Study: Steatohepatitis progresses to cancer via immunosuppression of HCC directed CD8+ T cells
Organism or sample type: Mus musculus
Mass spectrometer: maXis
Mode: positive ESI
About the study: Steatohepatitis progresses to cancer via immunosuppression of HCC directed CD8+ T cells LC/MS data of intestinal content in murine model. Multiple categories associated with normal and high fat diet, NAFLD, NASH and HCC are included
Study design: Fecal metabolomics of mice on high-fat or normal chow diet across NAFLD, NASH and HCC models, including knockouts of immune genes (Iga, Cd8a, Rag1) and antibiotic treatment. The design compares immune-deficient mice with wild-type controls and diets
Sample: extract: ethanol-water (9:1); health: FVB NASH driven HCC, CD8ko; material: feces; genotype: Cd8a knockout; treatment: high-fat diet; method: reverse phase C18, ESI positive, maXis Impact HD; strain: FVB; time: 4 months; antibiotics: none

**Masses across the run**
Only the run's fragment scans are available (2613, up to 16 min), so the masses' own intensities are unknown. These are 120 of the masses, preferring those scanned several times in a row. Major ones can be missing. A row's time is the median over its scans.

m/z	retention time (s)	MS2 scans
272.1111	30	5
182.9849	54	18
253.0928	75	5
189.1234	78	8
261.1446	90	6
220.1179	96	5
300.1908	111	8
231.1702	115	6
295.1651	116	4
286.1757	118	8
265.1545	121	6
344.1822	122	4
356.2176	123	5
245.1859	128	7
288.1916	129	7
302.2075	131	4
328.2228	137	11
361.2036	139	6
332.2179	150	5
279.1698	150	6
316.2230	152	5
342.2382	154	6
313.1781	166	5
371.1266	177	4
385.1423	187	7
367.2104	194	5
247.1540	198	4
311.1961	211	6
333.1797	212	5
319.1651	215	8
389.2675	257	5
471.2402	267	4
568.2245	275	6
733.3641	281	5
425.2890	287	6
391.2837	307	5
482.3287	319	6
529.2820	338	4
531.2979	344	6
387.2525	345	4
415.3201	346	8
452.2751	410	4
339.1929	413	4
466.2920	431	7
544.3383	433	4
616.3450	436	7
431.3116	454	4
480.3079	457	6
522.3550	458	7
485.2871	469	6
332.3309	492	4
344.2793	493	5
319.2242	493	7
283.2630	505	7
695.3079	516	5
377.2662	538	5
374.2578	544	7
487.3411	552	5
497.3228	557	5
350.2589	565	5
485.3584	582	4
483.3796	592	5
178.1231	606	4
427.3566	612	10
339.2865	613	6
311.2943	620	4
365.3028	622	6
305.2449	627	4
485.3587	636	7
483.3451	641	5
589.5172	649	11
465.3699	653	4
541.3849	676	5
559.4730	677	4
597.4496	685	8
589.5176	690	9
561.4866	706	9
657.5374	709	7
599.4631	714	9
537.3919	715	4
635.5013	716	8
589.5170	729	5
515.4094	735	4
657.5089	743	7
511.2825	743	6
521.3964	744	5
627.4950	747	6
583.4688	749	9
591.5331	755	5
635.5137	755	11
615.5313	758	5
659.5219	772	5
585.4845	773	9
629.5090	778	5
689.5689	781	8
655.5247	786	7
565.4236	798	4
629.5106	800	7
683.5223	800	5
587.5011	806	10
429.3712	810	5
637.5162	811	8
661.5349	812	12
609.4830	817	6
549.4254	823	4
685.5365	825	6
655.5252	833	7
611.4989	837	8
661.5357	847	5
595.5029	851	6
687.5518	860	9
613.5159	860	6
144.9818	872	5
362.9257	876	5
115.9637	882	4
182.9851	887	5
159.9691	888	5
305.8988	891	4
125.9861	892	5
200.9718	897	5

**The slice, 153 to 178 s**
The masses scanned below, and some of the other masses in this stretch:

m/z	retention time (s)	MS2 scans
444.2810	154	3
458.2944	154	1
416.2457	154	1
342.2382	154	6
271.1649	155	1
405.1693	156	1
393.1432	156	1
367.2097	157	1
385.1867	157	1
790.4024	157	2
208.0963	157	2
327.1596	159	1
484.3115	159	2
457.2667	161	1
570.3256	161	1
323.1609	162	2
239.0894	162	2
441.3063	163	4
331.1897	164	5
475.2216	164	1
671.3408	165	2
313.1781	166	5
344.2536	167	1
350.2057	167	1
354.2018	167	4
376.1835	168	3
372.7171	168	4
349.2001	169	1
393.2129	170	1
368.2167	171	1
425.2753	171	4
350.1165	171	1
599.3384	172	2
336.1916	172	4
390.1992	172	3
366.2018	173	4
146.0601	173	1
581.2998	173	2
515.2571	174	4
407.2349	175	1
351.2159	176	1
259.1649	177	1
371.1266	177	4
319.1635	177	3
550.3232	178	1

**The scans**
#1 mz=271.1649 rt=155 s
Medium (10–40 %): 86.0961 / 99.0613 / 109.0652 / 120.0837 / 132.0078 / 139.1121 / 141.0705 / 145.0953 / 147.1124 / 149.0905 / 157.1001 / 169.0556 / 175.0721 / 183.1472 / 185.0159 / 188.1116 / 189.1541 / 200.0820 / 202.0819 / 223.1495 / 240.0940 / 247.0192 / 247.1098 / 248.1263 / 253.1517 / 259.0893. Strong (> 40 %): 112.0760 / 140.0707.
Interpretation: Ion C13H23N2O4+, likely [M+H]+ of C13H22N2O4; structure open.

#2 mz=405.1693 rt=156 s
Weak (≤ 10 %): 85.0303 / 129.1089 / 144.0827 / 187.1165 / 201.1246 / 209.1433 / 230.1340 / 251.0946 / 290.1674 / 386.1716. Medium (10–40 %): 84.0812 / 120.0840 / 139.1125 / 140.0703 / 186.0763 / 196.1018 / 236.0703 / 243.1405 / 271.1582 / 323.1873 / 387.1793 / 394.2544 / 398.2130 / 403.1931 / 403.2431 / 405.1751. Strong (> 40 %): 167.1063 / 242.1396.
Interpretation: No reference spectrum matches. No formula scored well. Fragments with one fitting formula: 140.0703 C7H10NO2+, 84.0812 C5H10N+. Often a marker: 84.0812 (lysine or pipecolate immonium); isomers are possible.

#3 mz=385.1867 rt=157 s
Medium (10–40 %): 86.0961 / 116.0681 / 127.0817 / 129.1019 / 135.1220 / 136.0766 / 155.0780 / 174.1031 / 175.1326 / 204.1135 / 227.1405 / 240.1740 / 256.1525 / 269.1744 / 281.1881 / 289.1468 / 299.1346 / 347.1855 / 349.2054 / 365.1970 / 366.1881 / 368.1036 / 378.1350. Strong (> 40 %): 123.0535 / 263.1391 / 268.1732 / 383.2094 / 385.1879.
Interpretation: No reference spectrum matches. No formula scored well. Fragments with one fitting formula: 129.1019 C6H13N2O+, 86.0961 C5H12N+. Often a marker: 86.0961 (leucine or isoleucine immonium); isomers are possible.

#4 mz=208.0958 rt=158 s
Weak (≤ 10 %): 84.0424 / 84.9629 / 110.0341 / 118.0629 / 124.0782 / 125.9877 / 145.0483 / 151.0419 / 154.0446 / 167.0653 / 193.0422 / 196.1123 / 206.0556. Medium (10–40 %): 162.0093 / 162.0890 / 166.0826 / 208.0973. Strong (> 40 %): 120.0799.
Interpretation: [M+H]+ of C11H13NO3, probably N-acetylphenylalanine, CC(=O)NC(Cc1ccccc1)C(=O)O. Class: Carboxylic acids and derivatives. A better scan would help confirm this.
Peak formulas, by exact mass: m/z 208.0973 C11H14NO3+ (precursor); m/z 120.0799 C8H10N+ phenylalanine immonium
Chance of each structure for C11H13NO3 [M+H]+: N-acetylphenylalanine, CC(=O)NC(Cc1ccccc1)C(=O)O (86%); none of these (14%)

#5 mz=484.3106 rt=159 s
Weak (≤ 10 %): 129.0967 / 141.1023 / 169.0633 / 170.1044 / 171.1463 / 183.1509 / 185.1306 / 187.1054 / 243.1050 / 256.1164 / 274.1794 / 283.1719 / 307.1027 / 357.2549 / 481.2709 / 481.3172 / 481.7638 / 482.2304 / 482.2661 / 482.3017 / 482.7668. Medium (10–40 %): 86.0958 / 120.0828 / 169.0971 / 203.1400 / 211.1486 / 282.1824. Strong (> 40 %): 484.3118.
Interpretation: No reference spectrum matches. No formula scored well. Fragments with one fitting formula: 169.0971 C8H13N2O2+, 141.1023 C7H13N2O+, 86.0958 C5H12N+. Often a marker: 86.0958 (leucine or isoleucine immonium); isomers are possible.

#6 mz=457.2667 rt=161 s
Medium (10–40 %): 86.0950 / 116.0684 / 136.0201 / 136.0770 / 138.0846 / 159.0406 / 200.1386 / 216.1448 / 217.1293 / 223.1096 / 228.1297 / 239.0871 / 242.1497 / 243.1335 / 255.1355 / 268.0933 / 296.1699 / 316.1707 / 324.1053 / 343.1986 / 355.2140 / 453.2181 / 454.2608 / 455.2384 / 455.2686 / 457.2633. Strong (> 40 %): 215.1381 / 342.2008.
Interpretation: Tentative composition C21H37N4O7+. A better scan would help confirm this.
Peak formulas, by exact mass: m/z 457.2633 C21H37N4O7+ (precursor); m/z 355.2140 C20H27N4O2+; m/z 296.1699 C12H26NO7+; m/z 268.0933 C11H14N3O5+; m/z 243.1335 C11H19N2O4+; m/z 242.1497 C11H20N3O3+; m/z 239.0871 C7H15N2O7+; m/z 223.1096 C14H13N3+•; m/z 217.1293 C8H17N4O3+; m/z 215.1381 C10H19N2O3+; m/z 200.1386 C9H18N3O2+; m/z 159.0406 C5H7N2O4+

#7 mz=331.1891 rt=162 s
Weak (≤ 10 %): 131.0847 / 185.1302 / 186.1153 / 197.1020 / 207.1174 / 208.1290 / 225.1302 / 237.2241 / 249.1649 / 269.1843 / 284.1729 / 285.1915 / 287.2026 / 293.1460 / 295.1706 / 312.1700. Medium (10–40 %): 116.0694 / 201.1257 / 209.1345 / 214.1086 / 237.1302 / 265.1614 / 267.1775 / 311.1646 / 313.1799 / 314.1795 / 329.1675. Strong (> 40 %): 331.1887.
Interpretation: The ion is C20H27O4+. A better scan would help confirm this.

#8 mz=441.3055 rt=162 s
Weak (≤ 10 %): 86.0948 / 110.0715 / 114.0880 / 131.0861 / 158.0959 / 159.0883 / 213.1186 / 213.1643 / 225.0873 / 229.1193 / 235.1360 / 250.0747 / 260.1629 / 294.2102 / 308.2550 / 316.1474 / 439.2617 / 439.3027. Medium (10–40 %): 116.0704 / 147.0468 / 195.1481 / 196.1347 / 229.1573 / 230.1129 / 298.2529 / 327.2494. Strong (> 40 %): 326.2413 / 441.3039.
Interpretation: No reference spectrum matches. No formula scored well. Fragments with one fitting formula: 158.0959 C11H12N+, 116.0704 C5H10NO2+, 110.0715 C5H8N3+. Often a marker: 110.0715 (histidine immonium); isomers are possible.

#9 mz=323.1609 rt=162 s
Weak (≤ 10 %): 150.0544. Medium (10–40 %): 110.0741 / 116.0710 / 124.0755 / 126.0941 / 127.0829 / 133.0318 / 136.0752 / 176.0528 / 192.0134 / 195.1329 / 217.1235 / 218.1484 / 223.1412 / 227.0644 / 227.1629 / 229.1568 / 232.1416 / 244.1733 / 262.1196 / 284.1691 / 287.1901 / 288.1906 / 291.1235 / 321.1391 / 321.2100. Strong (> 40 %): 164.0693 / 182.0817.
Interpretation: Tentative composition C16H23N2O5+. A better scan would help confirm this.

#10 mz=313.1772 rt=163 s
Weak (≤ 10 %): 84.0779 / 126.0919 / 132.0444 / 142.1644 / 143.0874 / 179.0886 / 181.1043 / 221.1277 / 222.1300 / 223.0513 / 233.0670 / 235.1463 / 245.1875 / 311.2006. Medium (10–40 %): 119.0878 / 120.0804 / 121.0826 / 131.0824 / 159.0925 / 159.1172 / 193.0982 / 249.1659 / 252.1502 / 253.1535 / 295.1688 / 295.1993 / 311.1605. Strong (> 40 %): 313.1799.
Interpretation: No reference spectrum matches. No formula scored well. Fragments with one fitting formula: 159.1172 C12H15+, 126.0919 C7H12NO+, 120.0804 C8H10N+. Often a marker: 120.0804 (phenylalanine immonium); isomers are possible.

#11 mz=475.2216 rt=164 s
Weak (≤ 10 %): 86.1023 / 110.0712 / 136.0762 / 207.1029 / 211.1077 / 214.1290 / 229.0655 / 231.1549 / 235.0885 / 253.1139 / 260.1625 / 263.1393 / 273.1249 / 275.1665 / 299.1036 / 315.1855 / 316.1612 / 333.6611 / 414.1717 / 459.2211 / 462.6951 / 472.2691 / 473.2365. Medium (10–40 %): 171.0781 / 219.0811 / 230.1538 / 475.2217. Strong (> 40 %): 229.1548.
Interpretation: Ion C20H35N4O7S+, likely [M+H]+ of C20H34N4O7S; structure open. A better scan would help confirm this.
Peak formulas, by exact mass: m/z 475.2217 C20H35N4O7S+ (precursor); m/z 315.1855 C14H27N4O2S+; m/z 275.1665 C14H27O3S+; m/z 263.1393 C14H19N2O3+; m/z 253.1139 C7H17N4O6+; m/z 230.1538 C15H20NO+; m/z 229.1548 C11H21N2O3+; m/z 229.0655 C17H9O+; m/z 219.0811 C16H11O+; m/z 211.1077 C10H15N2O3+; m/z 171.0781 C10H9N3+•; m/z 136.0762 C8H10NO+; m/z 110.0712 C5H8N3+
Chance of each structure for C20H34N4O7S [M+H]+: CCC(C)C(NC(=O)C1CCCN1C(=O)C(CCSC)NC(=O)C(N)CC(=O)O)C(=O)O (in silico) (8%); CSCCC(NC(=O)C(N)CC(=O)O)C(=O)N1CCCC1C(=O)NC(CC(C)C)C(=O)O (in silico) (3%); none of these (89%)

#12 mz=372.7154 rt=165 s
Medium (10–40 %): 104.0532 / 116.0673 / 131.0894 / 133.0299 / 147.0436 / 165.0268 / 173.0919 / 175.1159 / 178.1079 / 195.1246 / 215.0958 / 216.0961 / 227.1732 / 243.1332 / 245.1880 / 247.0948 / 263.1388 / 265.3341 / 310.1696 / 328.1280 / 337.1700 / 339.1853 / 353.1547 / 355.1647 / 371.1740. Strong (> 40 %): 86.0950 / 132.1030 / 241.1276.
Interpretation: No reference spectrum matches. No formula scored well.

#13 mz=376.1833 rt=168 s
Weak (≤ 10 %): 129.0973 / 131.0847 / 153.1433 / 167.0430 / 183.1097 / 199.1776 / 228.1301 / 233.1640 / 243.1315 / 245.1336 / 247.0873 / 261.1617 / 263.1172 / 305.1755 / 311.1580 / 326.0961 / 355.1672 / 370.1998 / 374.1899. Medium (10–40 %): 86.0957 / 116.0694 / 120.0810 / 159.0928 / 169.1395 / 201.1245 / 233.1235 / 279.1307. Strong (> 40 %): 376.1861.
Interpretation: Tentative composition C17H27N3NaO5+. This ion alone may not settle the call.

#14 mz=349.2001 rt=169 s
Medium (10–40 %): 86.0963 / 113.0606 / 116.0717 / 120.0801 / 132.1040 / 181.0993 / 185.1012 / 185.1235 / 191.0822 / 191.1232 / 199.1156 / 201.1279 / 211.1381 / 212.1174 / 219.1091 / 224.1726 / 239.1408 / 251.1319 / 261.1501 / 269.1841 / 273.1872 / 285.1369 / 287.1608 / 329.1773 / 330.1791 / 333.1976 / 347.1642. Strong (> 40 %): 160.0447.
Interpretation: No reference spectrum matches. No formula scored well. Fragments with one fitting formula: 120.0801 C8H10N+, 86.0963 C5H12N+. Often a marker: 86.0963 (leucine or isoleucine immonium); isomers are possible.

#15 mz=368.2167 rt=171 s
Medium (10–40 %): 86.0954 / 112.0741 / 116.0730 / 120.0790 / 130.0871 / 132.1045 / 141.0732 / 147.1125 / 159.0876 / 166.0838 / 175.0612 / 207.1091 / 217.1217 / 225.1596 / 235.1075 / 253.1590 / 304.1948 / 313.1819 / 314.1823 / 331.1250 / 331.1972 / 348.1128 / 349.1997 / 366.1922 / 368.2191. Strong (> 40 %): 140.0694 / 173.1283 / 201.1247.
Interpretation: Tentative composition C18H30N3O5+. A better scan would help confirm this.

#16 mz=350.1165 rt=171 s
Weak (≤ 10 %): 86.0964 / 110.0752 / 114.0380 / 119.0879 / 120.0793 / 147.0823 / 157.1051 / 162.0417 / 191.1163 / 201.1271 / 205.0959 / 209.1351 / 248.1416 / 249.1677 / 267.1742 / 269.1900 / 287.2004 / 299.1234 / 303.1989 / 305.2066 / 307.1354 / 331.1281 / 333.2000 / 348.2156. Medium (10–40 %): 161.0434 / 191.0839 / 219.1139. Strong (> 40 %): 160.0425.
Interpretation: Tentatively Ampicillin, CC1(C)SC2C(NC(=O)C(N)c3ccccc3)C(=O)N2C1C(=O)O or a related isomer (C16H19N3O4S, [M+H]+). Class: Lactams.
Peak formulas, by exact mass: m/z 191.0839 C7H15N2O2S+; m/z 160.0425 C6H10NO2S+; m/z 119.0879 C6H15S+; m/z 114.0380 C5H8NS+; m/z 86.0964 C5H12N+

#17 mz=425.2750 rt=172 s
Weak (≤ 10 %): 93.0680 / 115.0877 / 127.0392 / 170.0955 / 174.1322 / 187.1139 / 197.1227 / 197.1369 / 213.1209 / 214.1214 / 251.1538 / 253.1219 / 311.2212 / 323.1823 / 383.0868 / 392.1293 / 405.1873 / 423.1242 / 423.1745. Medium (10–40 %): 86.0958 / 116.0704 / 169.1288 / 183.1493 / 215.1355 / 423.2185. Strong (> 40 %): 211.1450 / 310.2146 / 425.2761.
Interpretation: Tentative composition C21H37N4O5+.
Peak formulas, by exact mass: m/z 425.2761 C21H37N4O5+ (precursor); m/z 311.2212 C18H31O4+; m/z 211.1450 C11H19N2O2+; m/z 183.1493 C10H19N2O+; m/z 170.0955 C12H12N+; m/z 127.0392 C6H7O3+; m/z 116.0704 C5H10NO2+; m/z 86.0958 C5H12N+

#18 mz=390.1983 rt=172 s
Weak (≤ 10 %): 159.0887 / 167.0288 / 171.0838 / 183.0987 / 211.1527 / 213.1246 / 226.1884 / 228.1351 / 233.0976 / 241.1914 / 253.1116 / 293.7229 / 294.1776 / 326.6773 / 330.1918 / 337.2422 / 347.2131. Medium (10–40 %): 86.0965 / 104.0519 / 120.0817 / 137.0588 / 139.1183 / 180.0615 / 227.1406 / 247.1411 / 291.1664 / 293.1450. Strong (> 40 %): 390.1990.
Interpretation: Tentative composition C18H29N3NaO5+. This ion alone may not settle the call.

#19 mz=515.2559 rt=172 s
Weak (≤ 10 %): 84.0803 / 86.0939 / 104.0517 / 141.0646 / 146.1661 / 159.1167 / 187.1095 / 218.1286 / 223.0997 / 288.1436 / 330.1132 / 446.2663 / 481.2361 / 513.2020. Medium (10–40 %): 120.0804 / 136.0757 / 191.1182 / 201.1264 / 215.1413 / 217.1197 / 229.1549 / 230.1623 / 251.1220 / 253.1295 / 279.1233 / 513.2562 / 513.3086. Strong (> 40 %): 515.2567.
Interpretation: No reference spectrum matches. No formula scored well. Fragments with one fitting formula: 159.1167 C12H15+, 136.0757 C8H10NO+, 120.0804 C8H10N+, 84.0803 C5H10N+. Often a marker: 136.0757 (tyrosine immonium), 120.0804 (phenylalanine immonium), 84.0803 (lysine or pipecolate immonium); isomers are possible.

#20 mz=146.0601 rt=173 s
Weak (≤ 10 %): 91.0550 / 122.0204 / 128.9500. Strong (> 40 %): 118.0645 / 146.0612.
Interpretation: The ion is C9H8NO+.
Peak formulas, by exact mass: m/z 146.0612 C9H8NO+ (precursor); m/z 118.0645 C8H8N+; m/z 91.0550 C7H7+

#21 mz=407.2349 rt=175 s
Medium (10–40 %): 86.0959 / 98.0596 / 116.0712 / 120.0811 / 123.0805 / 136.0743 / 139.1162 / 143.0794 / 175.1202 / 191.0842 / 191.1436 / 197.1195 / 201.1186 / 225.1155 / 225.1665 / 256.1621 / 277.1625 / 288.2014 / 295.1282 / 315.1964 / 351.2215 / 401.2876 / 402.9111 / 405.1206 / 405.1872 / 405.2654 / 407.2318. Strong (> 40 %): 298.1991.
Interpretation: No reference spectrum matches. No formula scored well. Fragments with one fitting formula: 123.0805 C8H11O+, 120.0811 C8H10N+, 116.0712 C5H10NO2+, 98.0596 C5H8NO+, 86.0959 C5H12N+. Often a marker: 120.0811 (phenylalanine immonium), 86.0959 (leucine or isoleucine immonium); isomers are possible.

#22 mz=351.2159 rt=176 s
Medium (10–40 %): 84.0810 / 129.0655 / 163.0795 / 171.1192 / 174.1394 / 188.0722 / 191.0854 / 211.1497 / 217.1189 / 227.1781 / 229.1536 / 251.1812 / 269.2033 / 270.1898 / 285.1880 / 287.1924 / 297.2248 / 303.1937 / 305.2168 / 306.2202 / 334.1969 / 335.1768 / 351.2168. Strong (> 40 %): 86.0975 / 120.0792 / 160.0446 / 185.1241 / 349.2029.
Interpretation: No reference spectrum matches. No formula scored well. Fragments with one fitting formula: 129.0655 C5H9N2O2+, 84.0810 C5H10N+. Often a marker: 84.0810 (lysine or pipecolate immonium); isomers are possible.

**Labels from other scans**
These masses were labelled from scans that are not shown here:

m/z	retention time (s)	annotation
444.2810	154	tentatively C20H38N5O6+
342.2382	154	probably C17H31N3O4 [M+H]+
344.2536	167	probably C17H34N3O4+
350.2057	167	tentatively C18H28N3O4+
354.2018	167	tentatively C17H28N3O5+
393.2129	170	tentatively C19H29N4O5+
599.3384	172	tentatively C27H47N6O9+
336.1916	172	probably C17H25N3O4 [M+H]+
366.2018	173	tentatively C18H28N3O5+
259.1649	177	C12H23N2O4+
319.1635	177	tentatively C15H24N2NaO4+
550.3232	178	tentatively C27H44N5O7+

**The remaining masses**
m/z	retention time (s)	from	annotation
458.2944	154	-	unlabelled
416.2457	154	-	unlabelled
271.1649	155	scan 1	probably C13H22N2O4 [M+H]+
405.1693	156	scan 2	unlabelled
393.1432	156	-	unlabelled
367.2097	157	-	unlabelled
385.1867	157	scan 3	unlabelled
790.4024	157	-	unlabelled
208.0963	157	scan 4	likely N-acetylphenylalanine, C11H13NO3 [M+H]+
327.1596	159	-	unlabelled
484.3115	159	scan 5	unlabelled
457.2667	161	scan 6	tentatively C21H37N4O7+
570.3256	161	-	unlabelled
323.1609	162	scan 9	tentatively C16H23N2O5+
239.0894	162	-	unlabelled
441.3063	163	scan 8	unlabelled
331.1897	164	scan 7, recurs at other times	probably C20H27O4+ (perhaps background, or a peak's tail)
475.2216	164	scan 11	probably C20H34N4O7S [M+H]+
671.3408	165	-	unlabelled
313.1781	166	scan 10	unlabelled
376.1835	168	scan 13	tentatively C17H27N3NaO5+
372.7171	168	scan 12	unlabelled
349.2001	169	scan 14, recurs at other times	unlabelled (perhaps background, or a peak's tail)
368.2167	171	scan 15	tentatively C18H30N3O5+
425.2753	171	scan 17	tentatively C21H37N4O5+
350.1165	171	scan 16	tentatively Ampicillin or an isomer, C16H19N3O4S [M+H]+
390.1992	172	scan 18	tentatively C18H29N3NaO5+
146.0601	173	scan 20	C9H8NO+
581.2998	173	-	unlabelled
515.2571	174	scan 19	unlabelled
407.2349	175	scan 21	unlabelled
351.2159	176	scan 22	unlabelled
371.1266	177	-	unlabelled